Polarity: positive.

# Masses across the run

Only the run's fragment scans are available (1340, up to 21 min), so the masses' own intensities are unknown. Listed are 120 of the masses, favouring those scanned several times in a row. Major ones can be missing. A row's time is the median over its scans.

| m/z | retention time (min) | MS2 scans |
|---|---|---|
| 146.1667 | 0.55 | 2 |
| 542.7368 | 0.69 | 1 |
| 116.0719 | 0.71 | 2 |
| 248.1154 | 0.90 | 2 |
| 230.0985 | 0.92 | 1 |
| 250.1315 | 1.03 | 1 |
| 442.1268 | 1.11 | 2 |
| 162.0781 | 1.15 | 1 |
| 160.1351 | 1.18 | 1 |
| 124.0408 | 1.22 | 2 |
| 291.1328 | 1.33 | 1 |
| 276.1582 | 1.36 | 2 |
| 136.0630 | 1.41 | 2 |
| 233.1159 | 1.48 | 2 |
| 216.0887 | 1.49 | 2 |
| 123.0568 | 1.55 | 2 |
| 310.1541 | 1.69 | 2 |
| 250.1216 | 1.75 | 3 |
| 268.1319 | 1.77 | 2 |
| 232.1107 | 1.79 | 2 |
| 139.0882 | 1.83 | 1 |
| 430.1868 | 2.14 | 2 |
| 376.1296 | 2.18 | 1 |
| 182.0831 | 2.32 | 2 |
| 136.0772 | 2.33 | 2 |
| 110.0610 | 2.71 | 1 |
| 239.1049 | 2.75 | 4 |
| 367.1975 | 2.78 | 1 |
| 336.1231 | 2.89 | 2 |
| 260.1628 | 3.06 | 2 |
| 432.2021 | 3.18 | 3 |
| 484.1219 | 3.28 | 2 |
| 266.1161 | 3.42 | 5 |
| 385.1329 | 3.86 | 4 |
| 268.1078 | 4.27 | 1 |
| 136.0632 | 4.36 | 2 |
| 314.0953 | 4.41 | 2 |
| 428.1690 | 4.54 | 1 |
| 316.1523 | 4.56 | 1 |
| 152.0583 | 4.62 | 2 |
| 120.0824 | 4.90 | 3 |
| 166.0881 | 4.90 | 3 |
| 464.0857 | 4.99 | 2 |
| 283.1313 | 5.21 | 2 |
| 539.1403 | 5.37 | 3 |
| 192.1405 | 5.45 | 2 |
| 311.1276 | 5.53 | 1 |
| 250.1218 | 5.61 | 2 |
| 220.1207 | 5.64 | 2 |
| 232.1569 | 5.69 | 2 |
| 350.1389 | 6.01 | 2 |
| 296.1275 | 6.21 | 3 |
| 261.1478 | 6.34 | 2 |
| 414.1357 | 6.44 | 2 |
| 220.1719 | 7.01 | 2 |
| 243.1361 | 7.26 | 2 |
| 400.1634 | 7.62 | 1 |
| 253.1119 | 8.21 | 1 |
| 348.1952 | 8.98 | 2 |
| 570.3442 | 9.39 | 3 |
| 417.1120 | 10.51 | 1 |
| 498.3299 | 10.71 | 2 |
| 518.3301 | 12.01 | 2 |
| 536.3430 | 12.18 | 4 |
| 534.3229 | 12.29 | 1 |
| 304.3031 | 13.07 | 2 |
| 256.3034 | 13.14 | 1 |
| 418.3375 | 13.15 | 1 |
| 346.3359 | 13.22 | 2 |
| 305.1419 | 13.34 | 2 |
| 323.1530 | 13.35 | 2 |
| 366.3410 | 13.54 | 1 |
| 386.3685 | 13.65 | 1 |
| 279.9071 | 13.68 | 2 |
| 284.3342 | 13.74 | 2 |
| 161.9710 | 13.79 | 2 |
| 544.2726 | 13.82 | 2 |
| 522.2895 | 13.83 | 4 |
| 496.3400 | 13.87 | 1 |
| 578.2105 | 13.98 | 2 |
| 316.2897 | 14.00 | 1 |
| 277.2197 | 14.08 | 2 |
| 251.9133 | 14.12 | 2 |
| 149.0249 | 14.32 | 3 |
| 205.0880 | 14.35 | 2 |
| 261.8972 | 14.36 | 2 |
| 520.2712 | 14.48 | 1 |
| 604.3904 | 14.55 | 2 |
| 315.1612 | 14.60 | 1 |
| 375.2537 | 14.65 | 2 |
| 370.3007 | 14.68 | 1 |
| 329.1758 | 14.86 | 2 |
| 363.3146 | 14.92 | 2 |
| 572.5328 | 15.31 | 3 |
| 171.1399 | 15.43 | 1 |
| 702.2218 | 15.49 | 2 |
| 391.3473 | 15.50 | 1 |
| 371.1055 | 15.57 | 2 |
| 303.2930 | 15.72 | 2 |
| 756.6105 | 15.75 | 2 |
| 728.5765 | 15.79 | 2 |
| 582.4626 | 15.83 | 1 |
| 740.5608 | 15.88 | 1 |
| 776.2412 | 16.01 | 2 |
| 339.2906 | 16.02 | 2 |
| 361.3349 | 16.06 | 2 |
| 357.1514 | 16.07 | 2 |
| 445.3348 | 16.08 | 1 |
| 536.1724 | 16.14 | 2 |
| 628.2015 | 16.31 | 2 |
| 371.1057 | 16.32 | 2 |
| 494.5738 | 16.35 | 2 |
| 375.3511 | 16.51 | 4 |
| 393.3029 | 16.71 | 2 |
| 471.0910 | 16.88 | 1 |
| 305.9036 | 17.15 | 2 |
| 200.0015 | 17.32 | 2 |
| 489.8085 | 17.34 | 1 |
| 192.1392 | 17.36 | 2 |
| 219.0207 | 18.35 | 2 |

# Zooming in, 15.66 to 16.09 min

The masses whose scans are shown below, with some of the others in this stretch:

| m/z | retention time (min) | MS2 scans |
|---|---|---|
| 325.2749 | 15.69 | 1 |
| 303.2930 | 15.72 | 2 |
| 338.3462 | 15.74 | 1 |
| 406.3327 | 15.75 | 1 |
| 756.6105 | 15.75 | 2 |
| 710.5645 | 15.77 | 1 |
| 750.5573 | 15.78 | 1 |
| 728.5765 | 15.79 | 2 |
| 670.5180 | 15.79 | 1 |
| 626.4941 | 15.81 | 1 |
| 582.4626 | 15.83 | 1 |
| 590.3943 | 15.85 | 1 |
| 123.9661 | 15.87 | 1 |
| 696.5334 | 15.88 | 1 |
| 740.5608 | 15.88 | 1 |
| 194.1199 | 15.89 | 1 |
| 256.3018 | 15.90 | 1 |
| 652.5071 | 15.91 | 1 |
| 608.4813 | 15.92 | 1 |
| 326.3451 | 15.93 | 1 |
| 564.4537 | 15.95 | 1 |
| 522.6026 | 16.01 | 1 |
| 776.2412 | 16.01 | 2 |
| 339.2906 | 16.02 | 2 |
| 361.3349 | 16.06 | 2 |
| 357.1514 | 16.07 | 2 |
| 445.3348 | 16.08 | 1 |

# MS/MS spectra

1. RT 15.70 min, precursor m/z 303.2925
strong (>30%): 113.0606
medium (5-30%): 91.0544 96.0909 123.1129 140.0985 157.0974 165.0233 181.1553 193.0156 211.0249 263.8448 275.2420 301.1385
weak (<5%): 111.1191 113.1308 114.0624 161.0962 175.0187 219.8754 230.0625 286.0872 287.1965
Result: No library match. Candidate ion formulas, none certain: C18H39O3+ 0.10.

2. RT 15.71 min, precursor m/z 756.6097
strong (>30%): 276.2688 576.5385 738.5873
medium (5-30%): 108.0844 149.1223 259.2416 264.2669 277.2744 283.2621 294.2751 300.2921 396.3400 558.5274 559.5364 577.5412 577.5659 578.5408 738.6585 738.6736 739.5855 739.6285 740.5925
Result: C43H82NO9+; most likely C43H81NO9 as [M+H]+. No structure assigned.
Fragment ions: 738.5873 = C43H80NO8+ (H2O lost); 577.5659 = C42H73+; 576.5385 = C37H70NO3+ (C6H12O6 lost); 559.5364 = C34H71O5+ (C9H11NO4 lost); 558.5274 = C37H68NO2+ (C6H14O7 lost); 300.2921 = C18H38NO2+; 283.2621 = C18H35O2+; 276.2688 = C19H34N+; 264.2669 = C18H34N+; 259.2416 = C19H31+

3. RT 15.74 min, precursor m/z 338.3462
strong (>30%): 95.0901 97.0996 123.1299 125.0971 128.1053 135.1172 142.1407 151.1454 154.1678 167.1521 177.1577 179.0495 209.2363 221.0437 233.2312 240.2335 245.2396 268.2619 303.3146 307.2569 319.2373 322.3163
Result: Tentative composition C22H44NO+. Much of the strong signal is not assigned to this ion.

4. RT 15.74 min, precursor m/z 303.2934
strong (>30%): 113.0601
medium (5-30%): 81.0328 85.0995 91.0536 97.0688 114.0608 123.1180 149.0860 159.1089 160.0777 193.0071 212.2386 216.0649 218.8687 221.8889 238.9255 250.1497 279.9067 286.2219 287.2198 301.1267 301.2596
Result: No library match. Candidate ion formulas, none certain: C18H39O3+ 0.19. By mass alone: 85.0995 C6H13+.

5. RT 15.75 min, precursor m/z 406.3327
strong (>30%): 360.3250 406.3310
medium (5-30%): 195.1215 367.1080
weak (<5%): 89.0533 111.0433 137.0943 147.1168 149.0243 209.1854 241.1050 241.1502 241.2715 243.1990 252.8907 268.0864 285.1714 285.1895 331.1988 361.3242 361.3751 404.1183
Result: Tentative composition C25H44NO3+.
Ranked candidates for C25H43NO3 [M+H]+: Minaxolone, CCOC1CC2(C)C(CCC3C4CCC(C(C)=O)C4(C)CC(N(C)C)C32)CC1O, p=0.07; 2-amino-3-(4-hexadecoxyphenyl)propanoic acid, CCCCCCCCCCCCCCCCOc1ccc(CC(N)C(=O)O)cc1, p=0.04; something else, p=0.89
Fragment ions: 406.3310 = C25H44NO3+ (precursor); 360.3250 = C24H42NO+ (CH2O2 lost); 149.0243 = C8H5O3+; 147.1168 = C11H15+; 111.0433 = C6H7O2+

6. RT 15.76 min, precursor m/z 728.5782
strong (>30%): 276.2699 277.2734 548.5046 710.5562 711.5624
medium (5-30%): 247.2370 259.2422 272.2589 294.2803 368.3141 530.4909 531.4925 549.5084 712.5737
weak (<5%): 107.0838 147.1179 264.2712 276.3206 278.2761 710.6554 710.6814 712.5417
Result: Probably HexCer 35:2;O3, C41H77NO9, as [M+H]+. This scan alone may not settle the call.
Fragment ions: 712.5417 = C40H74NO9+ (CH4 lost); 710.5562 = C41H76NO8+ (H2O lost); 548.5046 = C35H66NO3+ (C6H12O6 lost); 530.4909 = C35H64NO2+ (C6H14O7 lost); 368.3141 = C22H42NO3+; 294.2803 = C19H36NO+; 276.2699 = C19H34N+; 272.2589 = C16H34NO2+; 259.2422 = C19H31+

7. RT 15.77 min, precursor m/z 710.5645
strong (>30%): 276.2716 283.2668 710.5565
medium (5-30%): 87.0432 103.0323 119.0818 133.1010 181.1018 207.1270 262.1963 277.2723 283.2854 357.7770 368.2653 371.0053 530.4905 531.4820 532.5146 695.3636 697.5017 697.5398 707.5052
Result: Comes out with scan 6, and together they fit one molecule, C41H77NO9, as [M+H]+ there and [M+H-H2O]+ here. That would make the ion C41H76NO8+.
Fragment ions: 710.5565 = C41H76NO8+ (precursor); 532.5146 = C35H66NO2+ (C6H10O6 lost); 531.4820 = C35H63O3+ (C6H13NO5 lost); 530.4905 = C35H64NO2+ (C6H12O6 lost); 368.2653 = C17H38NO7+; 283.2668 = C18H35O2+; 276.2716 = C19H34N+; 181.1018 = C14H13+; 133.1010 = C10H13+; 87.0432 = C4H7O2+

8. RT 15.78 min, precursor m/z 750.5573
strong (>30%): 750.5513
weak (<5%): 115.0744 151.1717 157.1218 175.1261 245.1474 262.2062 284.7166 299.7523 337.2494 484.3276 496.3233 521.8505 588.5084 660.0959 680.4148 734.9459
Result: Elutes with scan 6, and together they fit one molecule, C41H77NO9, as [M+H]+ there and [M+Na]+ here. The ion is then C41H77NNaO9+.

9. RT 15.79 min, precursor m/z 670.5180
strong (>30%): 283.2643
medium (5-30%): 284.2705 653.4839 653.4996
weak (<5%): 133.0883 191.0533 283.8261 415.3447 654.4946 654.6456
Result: [M+NH4]+ of C34H68O11; a weak lead is CCCCCCCCCCCCCCCC(=O)OCCOCCOCCOCCOCCOCCOCCOCCOCCO or something close to it.
Fragment ions: 653.4839 = C34H69O11+ (NH3 lost); 283.2643 = C18H35O2+

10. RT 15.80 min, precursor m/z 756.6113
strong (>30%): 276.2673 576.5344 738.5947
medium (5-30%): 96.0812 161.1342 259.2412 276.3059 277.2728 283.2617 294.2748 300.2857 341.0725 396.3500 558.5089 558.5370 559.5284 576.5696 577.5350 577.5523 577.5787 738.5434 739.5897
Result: Tentatively the lipid HexCer 37:2;O3 (C43H81NO9, [M+H]+).
Fragment ions: 738.5947 = C43H80NO8+ (H2O lost); 577.5523 = C38H73O3+ (C5H9NO6 lost); 576.5696 = C38H74NO2+ (C5H8O7 lost); 576.5344 = C37H70NO3+ (C6H12O6 lost); 558.5089 = C33H68NO5+ (C10H14O4 lost); 396.3500 = C24H46NO3+; 283.2617 = C18H35O2+; 276.2673 = C19H34N+; 259.2412 = C19H31+; 161.1342 = C12H17+; 96.0812 = C6H10N+

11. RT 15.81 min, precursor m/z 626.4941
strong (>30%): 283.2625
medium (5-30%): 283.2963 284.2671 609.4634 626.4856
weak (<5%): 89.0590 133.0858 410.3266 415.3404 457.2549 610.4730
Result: [M+NH4]+ of C32H64O10; a weak lead is CCCCCCCCCCCCCCCC(=O)OCCOCCOCCOCCOCCOCCOCCOCCO or something close to it. Likely class: Fatty Acyls.
Fragment ions: 626.4856 = C32H68NO10+ (precursor); 609.4634 = C32H65O10+ (NH3 lost); 283.2625 = C18H35O2+

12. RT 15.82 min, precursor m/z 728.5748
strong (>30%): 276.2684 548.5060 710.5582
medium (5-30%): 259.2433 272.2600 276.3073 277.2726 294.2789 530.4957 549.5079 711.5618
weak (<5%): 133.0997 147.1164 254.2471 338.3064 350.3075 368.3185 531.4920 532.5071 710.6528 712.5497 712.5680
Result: Lipid HexCer 35:2;O3 (C41H77NO9, [M+H]+); chains and positions are not fixed.
Fragment ions: 710.5582 = C41H76NO8+ (H2O lost); 548.5060 = C35H66NO3+ (C6H12O6 lost); 530.4957 = C35H64NO2+ (C6H14O7 lost); 294.2789 = C19H36NO+; 276.2684 = C19H34N+; 272.2600 = C16H34NO2+; 259.2433 = C19H31+; 133.0997 = C10H13+

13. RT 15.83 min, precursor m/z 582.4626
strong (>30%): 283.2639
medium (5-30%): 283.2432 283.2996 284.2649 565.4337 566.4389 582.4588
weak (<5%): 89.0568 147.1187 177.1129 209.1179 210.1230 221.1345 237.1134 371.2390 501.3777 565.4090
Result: [M+NH4]+ of C30H60O9; probably CCCCCCCCCCCCCCCC(=O)OCCOCCOCCOCCOCCOCCOCCO or a near isomer. Likely class: Fatty Acyls.
Fragment ions: 582.4588 = C30H64NO9+ (precursor); 565.4337 = C30H61O9+ (NH3 lost); 283.2996 = C19H39O+; 283.2639 = C18H35O2+; 283.2432 = C21H31+; 209.1179 = C12H17O3+

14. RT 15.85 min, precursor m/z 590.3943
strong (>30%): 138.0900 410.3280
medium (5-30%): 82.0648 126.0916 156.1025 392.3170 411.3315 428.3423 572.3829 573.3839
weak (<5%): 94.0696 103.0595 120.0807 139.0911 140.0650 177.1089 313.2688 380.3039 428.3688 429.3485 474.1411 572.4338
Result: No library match. No formula scored well. Neutral losses: H2O to 572.3829, C6H12O6 to 410.3280.

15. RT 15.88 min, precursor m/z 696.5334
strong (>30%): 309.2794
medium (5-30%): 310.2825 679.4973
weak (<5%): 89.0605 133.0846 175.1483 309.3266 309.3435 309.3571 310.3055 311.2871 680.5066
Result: [M+NH4]+ of C36H70O11; a weak lead is CCCCCCCCC=CCCCCCCCC(=O)OCCOCCOCCOCCOCCOCCOCCOCCOCCO or something close to it.
Fragment ions: 679.4973 = C36H71O11+ (NH3 lost); 309.2794 = C20H37O2+; 133.0846 = C6H13O3+; 89.0605 = C4H9O2+

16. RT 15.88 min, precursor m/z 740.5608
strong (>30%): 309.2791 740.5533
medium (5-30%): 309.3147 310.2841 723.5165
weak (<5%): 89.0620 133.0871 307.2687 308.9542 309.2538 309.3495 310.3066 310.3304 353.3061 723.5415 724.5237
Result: C38H78NO12+; most likely C38H74O12 as [M+NH4]+. No structure assigned.
Ranked candidates for C38H74O12 [M+NH4]+: CCCCCCCCC=CCCCCCCCC(=O)OCCOCCOCCOCCOCCOCCOCCOCCOCCOCCO (in silico), p=0.22; something else, p=0.78
Fragment ions: 740.5533 = C38H78NO12+ (precursor); 309.3147 = C21H41O+; 309.2791 = C20H37O2+

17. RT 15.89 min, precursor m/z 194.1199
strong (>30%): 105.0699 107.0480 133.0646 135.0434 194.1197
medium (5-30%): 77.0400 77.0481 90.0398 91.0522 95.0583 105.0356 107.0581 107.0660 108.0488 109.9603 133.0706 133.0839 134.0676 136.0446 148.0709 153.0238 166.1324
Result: Ion formula C11H16NO2+; adduct and structure open.
Fragment ions: 194.1197 = C11H16NO2+ (precursor); 135.0434 = C8H7O2+ (C3H9N lost); 133.0646 = C9H9O+ (C2H7NO lost); 107.0480 = C7H7O+ (C4H9NO lost); 105.0699 = C8H9+ (C3H7NO2 lost); 77.0400 = C6H5+ (C5H11NO2 lost)

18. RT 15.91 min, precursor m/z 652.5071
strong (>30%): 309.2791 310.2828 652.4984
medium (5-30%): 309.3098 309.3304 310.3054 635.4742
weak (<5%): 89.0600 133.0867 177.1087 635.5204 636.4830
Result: [M+NH4]+ of C34H66O10; a weak lead is CCCCCCCCC=CCCCCCCCC(=O)OCCOCCOCCOCCOCCOCCOCCOCCO or something close to it.
Fragment ions: 652.4984 = C34H70NO10+ (precursor); 635.4742 = C34H67O10+ (NH3 lost); 309.2791 = C20H37O2+

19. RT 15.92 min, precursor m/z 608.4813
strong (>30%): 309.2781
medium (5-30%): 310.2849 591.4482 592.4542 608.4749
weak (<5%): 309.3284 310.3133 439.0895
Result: C32H66NO9+; most likely C32H62O9 as [M+NH4]+. No structure assigned.
Ranked candidates for C32H62O9 [M+NH4]+: CCCCCCCCC=CCCCCCCCC(=O)OCCOCCOCCOCCOCCOCCOCCO (in silico), p=0.16; something else, p=0.84
Fragment ions: 608.4749 = C32H66NO9+ (precursor); 591.4482 = C32H63O9+ (NH3 lost); 309.2781 = C20H37O2+

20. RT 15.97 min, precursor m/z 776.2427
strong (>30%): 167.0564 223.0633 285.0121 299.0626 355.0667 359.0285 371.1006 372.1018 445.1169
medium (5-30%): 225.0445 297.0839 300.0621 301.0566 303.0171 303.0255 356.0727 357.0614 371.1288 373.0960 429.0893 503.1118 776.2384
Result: Reads as siloxane background ion.

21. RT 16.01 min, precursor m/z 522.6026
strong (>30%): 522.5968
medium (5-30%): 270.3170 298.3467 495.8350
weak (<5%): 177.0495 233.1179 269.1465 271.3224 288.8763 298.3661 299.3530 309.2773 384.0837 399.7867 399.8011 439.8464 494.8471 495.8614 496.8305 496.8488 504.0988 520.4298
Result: Tentative composition C36H76N+.

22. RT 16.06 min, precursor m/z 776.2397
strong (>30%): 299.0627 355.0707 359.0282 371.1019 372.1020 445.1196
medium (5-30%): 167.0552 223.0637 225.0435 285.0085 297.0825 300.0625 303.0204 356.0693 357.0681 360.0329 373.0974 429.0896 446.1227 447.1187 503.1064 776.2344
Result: Reads as siloxane background ion. This scan alone may not settle the call.

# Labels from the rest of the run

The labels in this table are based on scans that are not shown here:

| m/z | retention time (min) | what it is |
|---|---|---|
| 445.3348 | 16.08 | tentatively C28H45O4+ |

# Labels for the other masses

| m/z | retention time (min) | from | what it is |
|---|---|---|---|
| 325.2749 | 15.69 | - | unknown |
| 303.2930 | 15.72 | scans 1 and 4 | unknown |
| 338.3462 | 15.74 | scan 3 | tentatively C22H44NO+ (the spectrum may be mixed) |
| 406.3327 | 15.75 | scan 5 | tentatively C25H44NO3+ |
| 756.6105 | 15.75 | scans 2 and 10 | tentatively HexCer 37:2;O3, C43H81NO9 [M+H]+ |
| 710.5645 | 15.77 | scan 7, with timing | probably [M+H-H2O]+ of the molecule that gives 728.5765 (likely HexCer 35:2;O3) |
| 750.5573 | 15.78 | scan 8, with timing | probably [M+Na]+ of the molecule that gives 728.5765 (likely HexCer 35:2;O3) |
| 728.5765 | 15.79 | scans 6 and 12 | likely HexCer 35:2;O3, C41H77NO9 [M+H]+ |
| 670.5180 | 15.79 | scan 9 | tentatively CCCCCCCCCCCCCCCC(=O)OCCOCCOCCOCCOCCOCCOCCOCCOCCO or an isomer, C34H68O11 [M+NH4]+, usually a lab contaminant |
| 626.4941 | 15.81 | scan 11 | tentatively CCCCCCCCCCCCCCCC(=O)OCCOCCOCCOCCOCCOCCOCCOCCO or an isomer, C32H64O10 [M+NH4]+, usually a lab contaminant |
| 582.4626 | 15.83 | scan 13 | likely CCCCCCCCCCCCCCCC(=O)OCCOCCOCCOCCOCCOCCOCCO or an isomer, C30H60O9 [M+NH4]+, usually a lab contaminant |
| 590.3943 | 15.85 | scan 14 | unknown |
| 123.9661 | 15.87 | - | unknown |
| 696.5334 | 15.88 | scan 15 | tentatively CCCCCCCCC=CCCCCCCCC(=O)OCCOCCOCCOCCOCCOCCOCCOCCOCCO or an isomer, C36H70O11 [M+NH4]+, usually a lab contaminant |
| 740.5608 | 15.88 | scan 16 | probably C38H74O12 [M+NH4]+ |
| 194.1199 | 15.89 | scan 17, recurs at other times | C11H16NO2+ (perhaps background, or a peak's tail) |
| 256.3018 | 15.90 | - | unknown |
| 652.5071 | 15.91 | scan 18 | tentatively CCCCCCCCC=CCCCCCCCC(=O)OCCOCCOCCOCCOCCOCCOCCOCCO or an isomer, C34H66O10 [M+NH4]+, usually a lab contaminant |
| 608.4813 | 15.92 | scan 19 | probably C32H62O9 [M+NH4]+ |
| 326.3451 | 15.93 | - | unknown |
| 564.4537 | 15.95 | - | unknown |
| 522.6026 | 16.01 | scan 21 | tentatively C36H76N+ |
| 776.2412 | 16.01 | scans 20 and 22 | probably a siloxane background ion |
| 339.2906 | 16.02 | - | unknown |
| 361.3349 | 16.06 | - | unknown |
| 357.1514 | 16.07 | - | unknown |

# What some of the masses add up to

- At 15.79 min, 3 masses probably come from one molecule, likely HexCer 35:2;O3 (C41H77NO9): 728.5765 [M+H]+, 750.5573 [M+Na]+ and 710.5645 [M+H-H2O]+.